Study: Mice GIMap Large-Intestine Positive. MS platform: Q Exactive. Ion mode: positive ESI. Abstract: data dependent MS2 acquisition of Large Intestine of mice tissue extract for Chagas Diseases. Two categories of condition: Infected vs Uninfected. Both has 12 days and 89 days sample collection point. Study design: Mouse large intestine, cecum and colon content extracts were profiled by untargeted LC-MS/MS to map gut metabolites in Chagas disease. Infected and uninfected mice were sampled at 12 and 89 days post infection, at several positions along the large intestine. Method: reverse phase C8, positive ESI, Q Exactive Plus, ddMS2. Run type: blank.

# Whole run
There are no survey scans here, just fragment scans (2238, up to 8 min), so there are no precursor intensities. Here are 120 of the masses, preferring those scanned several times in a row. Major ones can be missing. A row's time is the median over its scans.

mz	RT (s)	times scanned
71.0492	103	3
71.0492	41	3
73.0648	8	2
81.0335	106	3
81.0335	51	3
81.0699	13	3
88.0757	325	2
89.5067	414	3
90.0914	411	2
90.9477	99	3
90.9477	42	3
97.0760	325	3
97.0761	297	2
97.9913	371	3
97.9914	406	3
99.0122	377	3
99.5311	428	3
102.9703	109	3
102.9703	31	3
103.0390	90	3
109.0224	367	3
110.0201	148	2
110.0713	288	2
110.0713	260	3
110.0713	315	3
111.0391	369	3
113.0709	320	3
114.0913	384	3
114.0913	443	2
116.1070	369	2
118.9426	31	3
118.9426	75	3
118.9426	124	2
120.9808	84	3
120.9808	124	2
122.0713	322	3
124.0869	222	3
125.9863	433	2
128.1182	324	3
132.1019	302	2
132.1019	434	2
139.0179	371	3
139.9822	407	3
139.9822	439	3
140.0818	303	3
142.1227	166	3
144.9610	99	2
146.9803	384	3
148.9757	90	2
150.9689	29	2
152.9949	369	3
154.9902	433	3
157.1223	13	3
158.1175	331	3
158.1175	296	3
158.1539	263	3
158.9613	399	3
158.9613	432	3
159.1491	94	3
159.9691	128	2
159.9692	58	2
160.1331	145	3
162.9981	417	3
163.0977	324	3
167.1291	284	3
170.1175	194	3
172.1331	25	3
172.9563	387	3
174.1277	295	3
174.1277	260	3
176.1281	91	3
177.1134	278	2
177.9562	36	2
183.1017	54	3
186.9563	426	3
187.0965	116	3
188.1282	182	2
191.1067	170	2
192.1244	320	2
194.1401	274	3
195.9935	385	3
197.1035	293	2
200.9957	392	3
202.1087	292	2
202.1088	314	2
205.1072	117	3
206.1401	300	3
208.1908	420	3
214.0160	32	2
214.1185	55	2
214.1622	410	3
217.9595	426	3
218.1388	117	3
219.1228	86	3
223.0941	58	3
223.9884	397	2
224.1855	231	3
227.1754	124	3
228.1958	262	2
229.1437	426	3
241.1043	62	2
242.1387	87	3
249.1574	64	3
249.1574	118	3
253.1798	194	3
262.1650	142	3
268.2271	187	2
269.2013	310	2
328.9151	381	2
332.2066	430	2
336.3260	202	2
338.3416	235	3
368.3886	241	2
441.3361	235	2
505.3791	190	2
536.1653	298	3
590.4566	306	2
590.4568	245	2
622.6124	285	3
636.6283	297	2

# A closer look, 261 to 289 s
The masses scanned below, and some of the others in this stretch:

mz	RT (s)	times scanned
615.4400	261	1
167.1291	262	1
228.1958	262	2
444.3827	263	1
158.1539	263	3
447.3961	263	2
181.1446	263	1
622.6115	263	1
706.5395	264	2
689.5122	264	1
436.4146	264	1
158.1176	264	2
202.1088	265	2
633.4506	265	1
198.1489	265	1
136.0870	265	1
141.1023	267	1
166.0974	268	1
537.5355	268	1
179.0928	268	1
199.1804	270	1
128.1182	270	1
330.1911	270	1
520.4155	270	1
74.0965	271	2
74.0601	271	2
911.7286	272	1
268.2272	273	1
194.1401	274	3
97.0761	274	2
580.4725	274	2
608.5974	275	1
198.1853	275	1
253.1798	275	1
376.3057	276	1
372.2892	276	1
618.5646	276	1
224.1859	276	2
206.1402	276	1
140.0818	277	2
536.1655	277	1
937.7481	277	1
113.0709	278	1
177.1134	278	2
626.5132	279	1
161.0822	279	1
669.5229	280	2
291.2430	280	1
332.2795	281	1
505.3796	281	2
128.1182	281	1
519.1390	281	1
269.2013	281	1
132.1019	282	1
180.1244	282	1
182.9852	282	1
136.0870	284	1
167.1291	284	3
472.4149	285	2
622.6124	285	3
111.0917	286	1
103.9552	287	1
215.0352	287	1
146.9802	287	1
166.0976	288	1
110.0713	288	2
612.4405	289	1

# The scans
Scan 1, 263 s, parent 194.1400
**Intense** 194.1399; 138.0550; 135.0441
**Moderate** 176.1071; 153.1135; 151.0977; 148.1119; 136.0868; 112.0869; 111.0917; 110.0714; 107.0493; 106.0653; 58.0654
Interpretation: Ion formula probably C9H16N5+.

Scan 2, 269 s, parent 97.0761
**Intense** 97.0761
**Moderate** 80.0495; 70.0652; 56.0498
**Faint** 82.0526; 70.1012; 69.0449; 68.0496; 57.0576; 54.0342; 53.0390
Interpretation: Composition C5H9N2+; not identified further. Estimated probability 1.00.
Assigned peaks: m/z 97.0761 C5H9N2+ (precursor) | m/z 80.0495 C5H6N+ loss of NH3 | m/z 70.0652 C4H8N+ loss of HCN | m/z 69.0449 C3H5N2+ loss of C2H4 | m/z 68.0496 C4H6N+ loss of CH3N | m/z 56.0498 C3H6N+ loss of C2H3N | m/z 54.0342 C3H4N+ loss of C2H5N

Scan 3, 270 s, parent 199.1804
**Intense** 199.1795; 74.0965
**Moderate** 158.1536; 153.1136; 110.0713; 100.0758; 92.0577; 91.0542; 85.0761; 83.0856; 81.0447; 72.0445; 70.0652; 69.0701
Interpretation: Likely formula C11H22N2O ([M+H]+, ion C11H23N2O+). Estimated probability 0.92. Class: Organic carbonic acids and derivatives.
Chance of each structure for C11H22N2O [M+H]+: 3-cyclohexyl-1,1-diethylurea, CCN(CC)C(=O)NC1CCCCC1: 39% | 3-(cyclopentylmethyl)-1,1-diethylurea, CCN(CC)C(=O)NCC1CCCC1: 3% | not listed: 58%
Assigned peaks: m/z 199.1795 C11H23N2O+ (precursor) | m/z 158.1536 C9H20NO+ loss of C2H3N | m/z 100.0758 C5H10NO+ loss of C6H13N | m/z 91.0542 C7H7+ | m/z 85.0761 C4H9N2+ | m/z 83.0856 C6H11+ | m/z 81.0447 C4H5N2+ | m/z 74.0965 C4H12N+ | m/z 72.0445 C3H6NO+ | m/z 70.0652 C4H8N+ | m/z 69.0701 C5H9+

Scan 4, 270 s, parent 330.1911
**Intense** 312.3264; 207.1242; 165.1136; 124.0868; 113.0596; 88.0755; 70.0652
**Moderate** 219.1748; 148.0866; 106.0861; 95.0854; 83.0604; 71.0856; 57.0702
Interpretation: Ion formula probably C16H28NO6+. A better scan would help confirm this. Estimated probability 0.86.
Assigned peaks: m/z 219.1748 C15H23O+ | m/z 113.0596 C6H9O2+ | m/z 106.0861 C4H12NO2+ | m/z 95.0854 C7H11+ | m/z 88.0755 C4H10NO+ | m/z 71.0856 C5H11+ | m/z 70.0652 C4H8N+ | m/z 57.0702 C4H9+

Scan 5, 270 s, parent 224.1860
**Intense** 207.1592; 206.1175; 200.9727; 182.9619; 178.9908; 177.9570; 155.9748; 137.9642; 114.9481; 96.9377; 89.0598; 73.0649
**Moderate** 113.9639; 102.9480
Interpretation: Ion formula probably C10H26NO4+. The call may need more than this one scan. Much of the strong signal is not assigned to this ion.

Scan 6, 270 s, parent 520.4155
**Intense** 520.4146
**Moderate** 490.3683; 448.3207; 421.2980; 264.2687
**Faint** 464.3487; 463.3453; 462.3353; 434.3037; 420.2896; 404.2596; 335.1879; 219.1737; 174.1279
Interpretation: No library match. Formula candidates: C35H54NO2+, score 0.50. Low-mass fragments fit 174.1279 C12H16N+.

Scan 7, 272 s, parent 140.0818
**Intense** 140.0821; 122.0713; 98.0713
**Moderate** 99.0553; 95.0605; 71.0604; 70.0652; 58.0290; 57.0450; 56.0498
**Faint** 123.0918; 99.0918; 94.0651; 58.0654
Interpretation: Likely formula C6H9N3O ([M+H]+, ion C6H10N3O+). Estimated probability 0.85.
Assigned peaks: m/z 140.0821 C6H10N3O+ (precursor) | m/z 122.0713 C6H8N3+ loss of H2O | m/z 99.0553 C4H7N2O+ loss of C2H3N | m/z 98.0713 C4H8N3+ loss of C2H2O | m/z 95.0605 C5H7N2+ loss of CH3NO | m/z 71.0604 C3H7N2+ loss of C3H3NO | m/z 70.0652 C4H8N+ loss of C2H2N2O | m/z 58.0654 C3H8N+ loss of C3H2N2O | m/z 58.0290 C2H4NO+ loss of C4H6N2 | m/z 57.0450 C2H5N2+ loss of C4H5NO | m/z 56.0498 C3H6N+ loss of C3H4N2O

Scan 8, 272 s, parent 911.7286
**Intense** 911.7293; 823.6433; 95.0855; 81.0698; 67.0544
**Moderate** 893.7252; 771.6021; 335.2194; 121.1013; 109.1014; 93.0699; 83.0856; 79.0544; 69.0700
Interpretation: Ion formula probably C55H100NaO8+.
Assigned peaks: m/z 911.7293 C55H100NaO8+ (precursor) | m/z 823.6433 C50H88NaO7+ loss of C5H12O | m/z 335.2194 C18H32NaO4+ | m/z 121.1013 C9H13+ | m/z 109.1014 C8H13+ | m/z 95.0855 C7H11+ | m/z 93.0699 C7H9+ | m/z 83.0856 C6H11+ | m/z 81.0698 C6H9+ | m/z 79.0544 C6H7+ | m/z 69.0700 C5H9+ | m/z 67.0544 C5H7+

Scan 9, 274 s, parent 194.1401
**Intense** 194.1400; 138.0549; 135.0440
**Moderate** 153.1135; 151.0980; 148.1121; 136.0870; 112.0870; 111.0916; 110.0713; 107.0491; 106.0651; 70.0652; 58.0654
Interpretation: Ion formula probably C9H16N5+. Estimated probability 0.83.
Assigned peaks: m/z 194.1400 C9H16N5+ (precursor) | m/z 153.1135 C7H13N4+ loss of C2H3N | m/z 151.0980 C7H11N4+ loss of C2H5N | m/z 136.0870 C7H10N3+ loss of C2H6N2 | m/z 112.0870 C5H10N3+ loss of C4H6N2 | m/z 111.0916 C6H11N2+ loss of C3H5N3 | m/z 110.0713 C5H8N3+ loss of C4H8N2 | m/z 106.0651 C7H8N+ loss of C2H8N4 | m/z 70.0652 C4H8N+ | m/z 58.0654 C3H8N+

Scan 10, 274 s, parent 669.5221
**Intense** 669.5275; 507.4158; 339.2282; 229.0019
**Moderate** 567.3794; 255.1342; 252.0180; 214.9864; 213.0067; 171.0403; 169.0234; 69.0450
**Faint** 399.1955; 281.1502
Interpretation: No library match. No formula scored well. Low-mass fragments fit 171.0403 C6H7N2O4+, 69.0450 C3H5N2+.

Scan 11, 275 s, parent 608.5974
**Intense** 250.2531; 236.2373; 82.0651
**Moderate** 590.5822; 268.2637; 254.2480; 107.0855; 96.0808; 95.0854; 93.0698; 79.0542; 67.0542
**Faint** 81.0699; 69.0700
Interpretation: Likely formula C39H77NO3 ([M+H]+, ion C39H78NO3+). Estimated probability 0.89. Class: Sphingolipids.
Assigned peaks: m/z 268.2637 C17H34NO+ | m/z 254.2480 C16H32NO+ | m/z 250.2531 C17H32N+ | m/z 236.2373 C16H30N+ | m/z 107.0855 C8H11+ | m/z 96.0808 C6H10N+ | m/z 95.0854 C7H11+ | m/z 93.0698 C7H9+ | m/z 82.0651 C5H8N+ | m/z 81.0699 C6H9+ | m/z 79.0542 C6H7+ | m/z 67.0542 C5H7+

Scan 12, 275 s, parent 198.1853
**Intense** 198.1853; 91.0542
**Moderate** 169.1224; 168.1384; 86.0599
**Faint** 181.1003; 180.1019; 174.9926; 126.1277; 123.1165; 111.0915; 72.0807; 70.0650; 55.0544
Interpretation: Ion formula probably C12H24NO+. Estimated probability 0.83.
Assigned peaks: m/z 198.1853 C12H24NO+ (precursor) | m/z 168.1384 C10H18NO+ loss of C2H6 | m/z 126.1277 C8H16N+ loss of C4H8O | m/z 91.0542 C7H7+ | m/z 86.0599 C4H8NO+ | m/z 72.0807 C4H10N+

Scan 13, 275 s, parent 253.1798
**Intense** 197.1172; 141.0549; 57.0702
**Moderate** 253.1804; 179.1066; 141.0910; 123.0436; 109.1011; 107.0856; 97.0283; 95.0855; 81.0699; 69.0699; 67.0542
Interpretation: Likely formula C15H24O3 ([M+H]+, ion C15H25O3+). Estimated probability 0.90.
Chance of each structure for C15H24O3 [M+H]+: 5,7-ditert-butyl-8-oxabicyclo[3.2.1]octane-3,6-dione, CC(C)(C)C1C(=O)C2(C(C)(C)C)CC(=O)CC1O2: 9% | CC(C)(C)CC(=O)C=CC=CC(=O)OC(C)(C)C (in silico): 4% | not listed: 87%
Assigned peaks: m/z 253.1804 C15H25O3+ (precursor) | m/z 197.1172 C11H17O3+ loss of C4H8 | m/z 179.1066 C11H15O2+ loss of C4H10O | m/z 141.0910 C8H13O2+ | m/z 141.0549 C7H9O3+ | m/z 123.0436 C7H7O2+ | m/z 109.1011 C8H13+ | m/z 107.0856 C8H11+ | m/z 97.0283 C5H5O2+ | m/z 95.0855 C7H11+ | m/z 81.0699 C6H9+ | m/z 69.0699 C5H9+ | m/z 67.0542 C5H7+ | m/z 57.0702 C4H9+

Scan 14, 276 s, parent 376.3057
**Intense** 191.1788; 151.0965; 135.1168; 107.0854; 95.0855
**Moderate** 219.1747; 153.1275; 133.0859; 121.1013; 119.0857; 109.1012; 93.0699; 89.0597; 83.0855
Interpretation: Likely formula C20H38O5 ([M+NH4]+, ion C20H42NO5+). Estimated probability 0.89.
Assigned peaks: m/z 191.1788 C14H23+ | m/z 153.1275 C10H17O+ | m/z 151.0965 C6H15O4+ | m/z 135.1168 C10H15+ | m/z 121.1013 C9H13+ | m/z 119.0857 C9H11+ | m/z 109.1012 C8H13+ | m/z 107.0854 C8H11+ | m/z 95.0855 C7H11+ | m/z 93.0699 C7H9+ | m/z 83.0855 C6H11+

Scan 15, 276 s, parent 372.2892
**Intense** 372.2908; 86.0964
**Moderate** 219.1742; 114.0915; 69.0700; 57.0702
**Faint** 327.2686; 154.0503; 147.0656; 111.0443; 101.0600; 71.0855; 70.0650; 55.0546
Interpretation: Composition C24H38NO2+; not identified further. Estimated probability 0.99.
Assigned peaks: m/z 372.2908 C24H38NO2+ (precursor) | m/z 327.2686 C23H35O+ loss of CH3NO | m/z 219.1742 C15H23O+ | m/z 114.0915 C6H12NO+ | m/z 111.0443 C6H7O2+ | m/z 101.0600 C5H9O2+ | m/z 86.0964 C5H12N+ | m/z 71.0855 C5H11+ | m/z 70.0650 C4H8N+ | m/z 69.0700 C5H9+ | m/z 57.0702 C4H9+ | m/z 55.0546 C4H7+

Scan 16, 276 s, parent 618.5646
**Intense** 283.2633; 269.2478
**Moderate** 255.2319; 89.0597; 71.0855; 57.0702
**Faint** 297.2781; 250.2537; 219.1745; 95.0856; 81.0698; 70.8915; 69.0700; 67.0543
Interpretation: Ion formula probably C36H76NO6+. Estimated probability 0.66.
Chance of each structure for C36H72O6 [M+NH4]+: 2-[2-[2-(2-dodecoxyethoxy)ethoxy]ethoxy]ethyl hexadecanoate, CCCCCCCCCCCCCCCC(=O)OCCOCCOCCOCCOCCCCCCCCCCCC: 10% | CCCCCCCCCCCCCCCCCCCCCCCCCCCC(=O)OCCOCCOCCOCCO (in silico): 9% | 2-(hydroxymethyl)-6-triacontan-2-yloxyoxane-3,4,5-triol, CCCCCCCCCCCCCCCCCCCCCCCCCCCCC(C)OC1OC(CO)C(O)C(O)C1O: 3% | not listed: 78%
Assigned peaks: m/z 283.2633 C18H35O2+ | m/z 269.2478 C17H33O2+ | m/z 255.2319 C16H31O2+ | m/z 71.0855 C5H11+ | m/z 57.0702 C4H9+

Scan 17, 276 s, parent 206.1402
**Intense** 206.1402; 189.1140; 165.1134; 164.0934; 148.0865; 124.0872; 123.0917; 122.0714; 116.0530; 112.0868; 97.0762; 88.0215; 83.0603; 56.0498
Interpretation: Ion formula probably C10H16N5+. Estimated probability 0.80.
Assigned peaks: m/z 206.1402 C10H16N5+ (precursor) | m/z 189.1140 C10H13N4+ loss of NH3 | m/z 165.1134 C8H13N4+ loss of C2H3N | m/z 164.0934 C7H10N5+ loss of C3H6 | m/z 148.0865 C8H10N3+ loss of C2H6N2 | m/z 124.0872 C6H10N3+ loss of C4H6N2 | m/z 123.0917 C7H11N2+ loss of C3H5N3 | m/z 122.0714 C6H8N3+ loss of C4H8N2 | m/z 112.0868 C5H10N3+ loss of C5H6N2 | m/z 97.0762 C5H9N2+ | m/z 83.0603 C4H7N2+ | m/z 56.0498 C3H6N+

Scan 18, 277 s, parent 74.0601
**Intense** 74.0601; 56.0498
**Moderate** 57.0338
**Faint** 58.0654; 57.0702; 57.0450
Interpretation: Likely formula C3H7NO ([M+H]+, ion C3H8NO+). Estimated probability 0.94.
Chance of each structure for C3H7NO [M+H]+: Aminoacetone, CC(=O)CN: 42% | Acetone oxime, CC(C)=NO: 6% | N-Methylacetamide, CNC(C)=O: 3% | 3-Aminopropanal, NCCC=O: 3% | not listed: 46%
Assigned peaks: m/z 74.0601 C3H8NO+ (precursor) | m/z 57.0338 C3H5O+ loss of NH3 | m/z 56.0498 C3H6N+ loss of H2O

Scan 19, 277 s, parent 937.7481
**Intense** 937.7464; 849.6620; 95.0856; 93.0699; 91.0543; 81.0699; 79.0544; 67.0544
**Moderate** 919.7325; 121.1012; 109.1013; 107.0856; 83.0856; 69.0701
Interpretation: Ion formula probably C57H102NaO8+.
Assigned peaks: m/z 937.7464 C57H102NaO8+ (precursor) | m/z 121.1012 C9H13+ | m/z 109.1013 C8H13+ | m/z 107.0856 C8H11+ | m/z 95.0856 C7H11+ | m/z 93.0699 C7H9+ | m/z 91.0543 C7H7+ | m/z 83.0856 C6H11+ | m/z 81.0699 C6H9+ | m/z 79.0544 C6H7+ | m/z 69.0701 C5H9+ | m/z 67.0544 C5H7+

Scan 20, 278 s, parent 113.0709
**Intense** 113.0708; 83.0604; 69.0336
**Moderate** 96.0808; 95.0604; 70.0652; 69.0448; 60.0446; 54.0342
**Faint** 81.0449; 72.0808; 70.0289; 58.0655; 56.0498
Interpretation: Likely formula C5H8N2O ([M+H]+, ion C5H9N2O+). Estimated probability 0.72.
Chance of each structure for C5H8N2O [M+H]+: 2H-pyrimidin-1-ylmethanol, OCN1C=CC=NC1: 13% | not listed: 87%
Assigned peaks: m/z 113.0708 C5H9N2O+ (precursor) | m/z 95.0604 C5H7N2+ loss of H2O | m/z 83.0604 C4H7N2+ loss of CH2O | m/z 70.0652 C4H8N+ loss of HNCO | m/z 69.0448 C3H5N2+ loss of C2H4O | m/z 69.0336 C4H5O+ loss of CH4N2 | m/z 60.0446 C2H6NO+ loss of C3H3N | m/z 58.0655 C3H8N+ loss of C2HNO | m/z 56.0498 C3H6N+ loss of C2H3NO | m/z 54.0342 C3H4N+ loss of C2H5NO

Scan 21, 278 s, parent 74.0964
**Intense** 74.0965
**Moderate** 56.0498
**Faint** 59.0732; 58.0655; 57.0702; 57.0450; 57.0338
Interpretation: Ion formula probably C4H12N+.

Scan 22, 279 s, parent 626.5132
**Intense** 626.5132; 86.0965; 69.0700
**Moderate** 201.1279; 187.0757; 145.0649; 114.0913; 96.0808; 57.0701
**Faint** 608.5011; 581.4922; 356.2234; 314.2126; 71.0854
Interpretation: Level 4: C40H68NO4+.
Assigned peaks: m/z 626.5132 C40H68NO4+ (precursor) | m/z 581.4922 C39H65O3+ loss of CH3NO | m/z 201.1279 C14H17O+ | m/z 187.0757 C12H11O2+ | m/z 145.0649 C10H9O+ | m/z 114.0913 C6H12NO+ | m/z 96.0808 C6H10N+ | m/z 86.0965 C5H12N+ | m/z 69.0700 C5H9+ | m/z 57.0701 C4H9+

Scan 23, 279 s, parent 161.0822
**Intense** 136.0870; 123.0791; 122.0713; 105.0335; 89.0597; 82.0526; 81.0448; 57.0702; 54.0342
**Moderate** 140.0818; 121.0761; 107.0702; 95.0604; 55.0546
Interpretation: Composition C8H9N4+; not identified further.

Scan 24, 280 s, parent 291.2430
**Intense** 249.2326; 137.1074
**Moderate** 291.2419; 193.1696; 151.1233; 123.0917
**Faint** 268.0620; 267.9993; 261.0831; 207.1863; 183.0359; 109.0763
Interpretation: Ion formula probably C18H31N2O+. Estimated probability 0.60.
Assigned peaks: m/z 291.2419 C18H31N2O+ (precursor) | m/z 249.2326 C16H29N2+ loss of C2H2O | m/z 193.1696 C12H21N2+ loss of C6H10O | m/z 151.1233 C9H15N2+ | m/z 137.1074 C8H13N2+ | m/z 123.0917 C7H11N2+

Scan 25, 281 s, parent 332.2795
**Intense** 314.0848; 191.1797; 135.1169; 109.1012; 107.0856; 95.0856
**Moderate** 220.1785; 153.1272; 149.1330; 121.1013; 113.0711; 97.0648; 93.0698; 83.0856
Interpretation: Likely formula C18H34O4 ([M+NH4]+, ion C18H38NO4+). Estimated probability 0.87.
Chance of each structure for C18H34O4 [M+NH4]+: CC(C)CC(C)(C#CC(C)(CC(C)C)OCCO)OCCO: 15% | not listed: 85%
Assigned peaks: m/z 153.1272 C10H17O+ | m/z 149.1330 C11H17+ | m/z 135.1169 C10H15+ | m/z 121.1013 C9H13+ | m/z 109.1012 C8H13+ | m/z 107.0856 C8H11+ | m/z 97.0648 C6H9O+ | m/z 95.0856 C7H11+ | m/z 93.0698 C7H9+ | m/z 83.0856 C6H11+

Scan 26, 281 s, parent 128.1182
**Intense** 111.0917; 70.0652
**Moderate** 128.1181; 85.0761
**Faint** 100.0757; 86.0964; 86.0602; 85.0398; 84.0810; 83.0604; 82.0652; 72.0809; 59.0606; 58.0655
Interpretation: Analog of 1-Methylhistamine (Cn1cnc(CCN)c1); mass difference +2.0157, +H2. (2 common, 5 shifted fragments) That gives C6H13N3 ([M+H]+). Treat the relationship as a lead only.
Assigned peaks: m/z 128.1181 C6H14N3+ (precursor) | m/z 111.0917 C6H11N2+ loss of NH3 | m/z 84.0810 C5H10N+ loss of CH4N2 | m/z 83.0604 C4H7N2+ loss of C2H7N | m/z 82.0652 C5H8N+ loss of CH6N2 | m/z 70.0652 C4H8N+ loss of C2H6N2 | m/z 58.0655 C3H8N+ loss of C3H6N2

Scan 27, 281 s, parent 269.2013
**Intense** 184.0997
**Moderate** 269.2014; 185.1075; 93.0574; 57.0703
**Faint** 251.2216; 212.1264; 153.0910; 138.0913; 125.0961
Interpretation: 6PPD, CC(C)CC(C)Nc1ccc(Nc2ccccc2)cc1; C18H24N2, [M+H]+. No standard was run. Estimated probability 0.96. Class: Organonitrogen compounds.
Chance of each structure for C18H24N2 [M+H]+: 6PPD, CC(C)CC(C)Nc1ccc(Nc2ccccc2)cc1: 96% | not listed: 4%
Assigned peaks: m/z 269.2014 C18H25N2+ (precursor) | m/z 185.1075 C12H13N2+ loss of C6H12 | m/z 184.0997 C12H12N2+• | m/z 57.0703 C4H9+ (*CC(C)C)

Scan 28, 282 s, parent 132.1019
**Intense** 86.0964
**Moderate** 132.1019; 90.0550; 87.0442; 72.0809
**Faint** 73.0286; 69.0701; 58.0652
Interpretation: [M+H]+ of C6H13NO2; a weak lead is Leucine, CC(C)CC(N)C(=O)O or something close to it. Estimated probability 0.53. Class: Carboxylic acids and derivatives.
Chance of each structure for C6H13NO2 [M+H]+: Leucine, CC(C)CC(N)C(=O)O: 27% | Isoleucine, CCC(C)C(N)C(=O)O: 9% | not listed: 64%
Assigned peaks: m/z 132.1019 C6H14NO2+ (precursor) | m/z 90.0550 C3H8NO2+ loss of C3H6 | m/z 87.0442 C4H7O2+ loss of C2H7N | m/z 86.0964 C5H12N+ loss of CH2O2 | m/z 72.0809 C4H10N+ loss of C2H4O2

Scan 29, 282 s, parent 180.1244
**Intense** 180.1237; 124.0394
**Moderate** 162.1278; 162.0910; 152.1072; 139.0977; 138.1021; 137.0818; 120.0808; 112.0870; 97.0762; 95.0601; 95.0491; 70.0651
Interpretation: Composition C8H14N5+; not identified further.

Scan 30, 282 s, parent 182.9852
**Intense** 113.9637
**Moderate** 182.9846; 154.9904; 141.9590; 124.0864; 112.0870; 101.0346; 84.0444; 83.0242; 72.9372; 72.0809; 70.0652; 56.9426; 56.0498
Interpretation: Probably not a sample metabolite as such: iron adduct ion, FeC5H7N2O2+. Estimated probability 0.89.

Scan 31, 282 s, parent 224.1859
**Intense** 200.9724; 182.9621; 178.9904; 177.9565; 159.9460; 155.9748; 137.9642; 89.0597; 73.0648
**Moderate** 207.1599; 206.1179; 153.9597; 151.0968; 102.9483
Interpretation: Ion formula probably C10H26NO4+. The call may need more than this one scan. Much of the strong signal is not assigned to this ion.

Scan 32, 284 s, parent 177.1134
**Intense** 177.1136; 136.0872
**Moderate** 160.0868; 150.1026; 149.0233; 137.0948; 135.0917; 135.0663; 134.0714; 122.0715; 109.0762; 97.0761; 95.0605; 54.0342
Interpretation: Composition C9H13N4+; not identified further. Estimated probability 1.00.
Assigned peaks: m/z 177.1136 C9H13N4+ (precursor) | m/z 160.0868 C9H10N3+ loss of NH3 | m/z 150.1026 C8H12N3+ loss of HCN | m/z 137.0948 C7H11N3+• | m/z 136.0872 C7H10N3+ loss of C2H3N | m/z 135.0917 C8H11N2+ loss of CH2N2 | m/z 135.0663 C6H7N4+ loss of C3H6 | m/z 134.0714 C7H8N3+ loss of C2H5N | m/z 122.0715 C6H8N3+ loss of C3H5N | m/z 109.0762 C6H9N2+ loss of C3H4N2 | m/z 97.0761 C5H9N2+ loss of C4H4N2 | m/z 95.0605 C5H7N2+ loss of C4H6N2 | m/z 54.0342 C3H4N+

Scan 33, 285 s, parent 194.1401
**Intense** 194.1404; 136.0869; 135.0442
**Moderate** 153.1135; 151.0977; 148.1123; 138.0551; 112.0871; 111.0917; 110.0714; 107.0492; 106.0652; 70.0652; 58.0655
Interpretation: Ion formula probably C9H16N5+. Estimated probability 0.83.
Assigned peaks: m/z 194.1404 C9H16N5+ (precursor) | m/z 153.1135 C7H13N4+ loss of C2H3N | m/z 151.0977 C7H11N4+ loss of C2H5N | m/z 136.0869 C7H10N3+ loss of C2H6N2 | m/z 112.0871 C5H10N3+ loss of C4H6N2 | m/z 111.0917 C6H11N2+ loss of C3H5N3 | m/z 110.0714 C5H8N3+ loss of C4H8N2 | m/z 106.0652 C7H8N+ loss of C2H8N4 | m/z 70.0652 C4H8N+ | m/z 58.0655 C3H8N+

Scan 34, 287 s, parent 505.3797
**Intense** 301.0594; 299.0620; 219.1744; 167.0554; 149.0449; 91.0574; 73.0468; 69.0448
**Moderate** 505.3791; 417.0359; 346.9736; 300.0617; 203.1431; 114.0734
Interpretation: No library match. No formula scored well. Low-mass fragments fit 149.0449 C5H9O5+, 69.0448 C3H5N2+.

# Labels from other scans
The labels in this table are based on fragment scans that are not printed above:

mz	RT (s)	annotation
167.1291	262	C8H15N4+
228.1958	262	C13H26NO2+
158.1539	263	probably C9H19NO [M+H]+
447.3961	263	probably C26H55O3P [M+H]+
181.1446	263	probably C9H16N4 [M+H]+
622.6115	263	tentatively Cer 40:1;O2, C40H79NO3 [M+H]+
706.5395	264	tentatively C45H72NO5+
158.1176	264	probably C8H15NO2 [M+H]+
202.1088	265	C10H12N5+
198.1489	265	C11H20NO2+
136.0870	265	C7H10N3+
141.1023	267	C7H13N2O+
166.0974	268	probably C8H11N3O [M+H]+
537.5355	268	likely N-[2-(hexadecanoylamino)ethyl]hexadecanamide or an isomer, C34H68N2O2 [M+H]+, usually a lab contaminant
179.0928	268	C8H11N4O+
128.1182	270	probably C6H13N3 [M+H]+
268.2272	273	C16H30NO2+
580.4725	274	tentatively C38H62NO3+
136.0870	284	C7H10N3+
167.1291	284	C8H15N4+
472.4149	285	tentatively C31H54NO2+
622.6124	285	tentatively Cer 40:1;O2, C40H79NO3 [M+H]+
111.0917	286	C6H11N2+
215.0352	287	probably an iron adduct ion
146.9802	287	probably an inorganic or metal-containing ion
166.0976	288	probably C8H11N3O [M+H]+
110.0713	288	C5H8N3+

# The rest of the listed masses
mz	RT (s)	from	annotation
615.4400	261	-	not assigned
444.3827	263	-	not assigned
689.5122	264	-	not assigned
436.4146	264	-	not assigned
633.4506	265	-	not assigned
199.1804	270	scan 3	probably C11H22N2O [M+H]+
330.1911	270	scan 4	tentatively C16H28NO6+
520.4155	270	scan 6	not assigned
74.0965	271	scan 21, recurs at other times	tentatively C4H12N+ (perhaps background, or a peak's tail)
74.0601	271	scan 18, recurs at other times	probably C3H7NO [M+H]+ (perhaps background, or a peak's tail)
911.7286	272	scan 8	tentatively C55H100NaO8+
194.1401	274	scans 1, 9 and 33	tentatively C9H16N5+
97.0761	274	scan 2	C5H9N2+
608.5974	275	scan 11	probably C39H77NO3 [M+H]+
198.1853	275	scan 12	tentatively C12H24NO+
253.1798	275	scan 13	probably C15H24O3 [M+H]+
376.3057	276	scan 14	probably C20H38O5 [M+NH4]+
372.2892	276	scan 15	C24H38NO2+
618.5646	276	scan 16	tentatively C36H76NO6+
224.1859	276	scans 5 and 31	tentatively C10H26NO4+ (the spectrum may be mixed)
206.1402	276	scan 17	tentatively C10H16N5+
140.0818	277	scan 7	probably C6H9N3O [M+H]+
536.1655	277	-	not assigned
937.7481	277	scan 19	tentatively C57H102NaO8+
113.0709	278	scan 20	probably C5H8N2O [M+H]+
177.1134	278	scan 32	C9H13N4+
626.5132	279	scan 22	C40H68NO4+
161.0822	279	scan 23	probably C8H9N4+
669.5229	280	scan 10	not assigned
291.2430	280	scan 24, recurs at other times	tentatively C18H31N2O+ (perhaps background, or a peak's tail)
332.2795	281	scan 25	probably C18H34O4 [M+NH4]+
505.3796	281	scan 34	not assigned
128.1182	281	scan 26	probably C6H13N3 [M+H]+
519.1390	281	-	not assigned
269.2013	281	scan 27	6PPD, C18H24N2 [M+H]+, usually a lab contaminant
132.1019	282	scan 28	tentatively Leucine or an isomer, C6H13NO2 [M+H]+
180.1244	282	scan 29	probably C8H14N5+
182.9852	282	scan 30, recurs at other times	probably an iron adduct ion (perhaps background, or a peak's tail)
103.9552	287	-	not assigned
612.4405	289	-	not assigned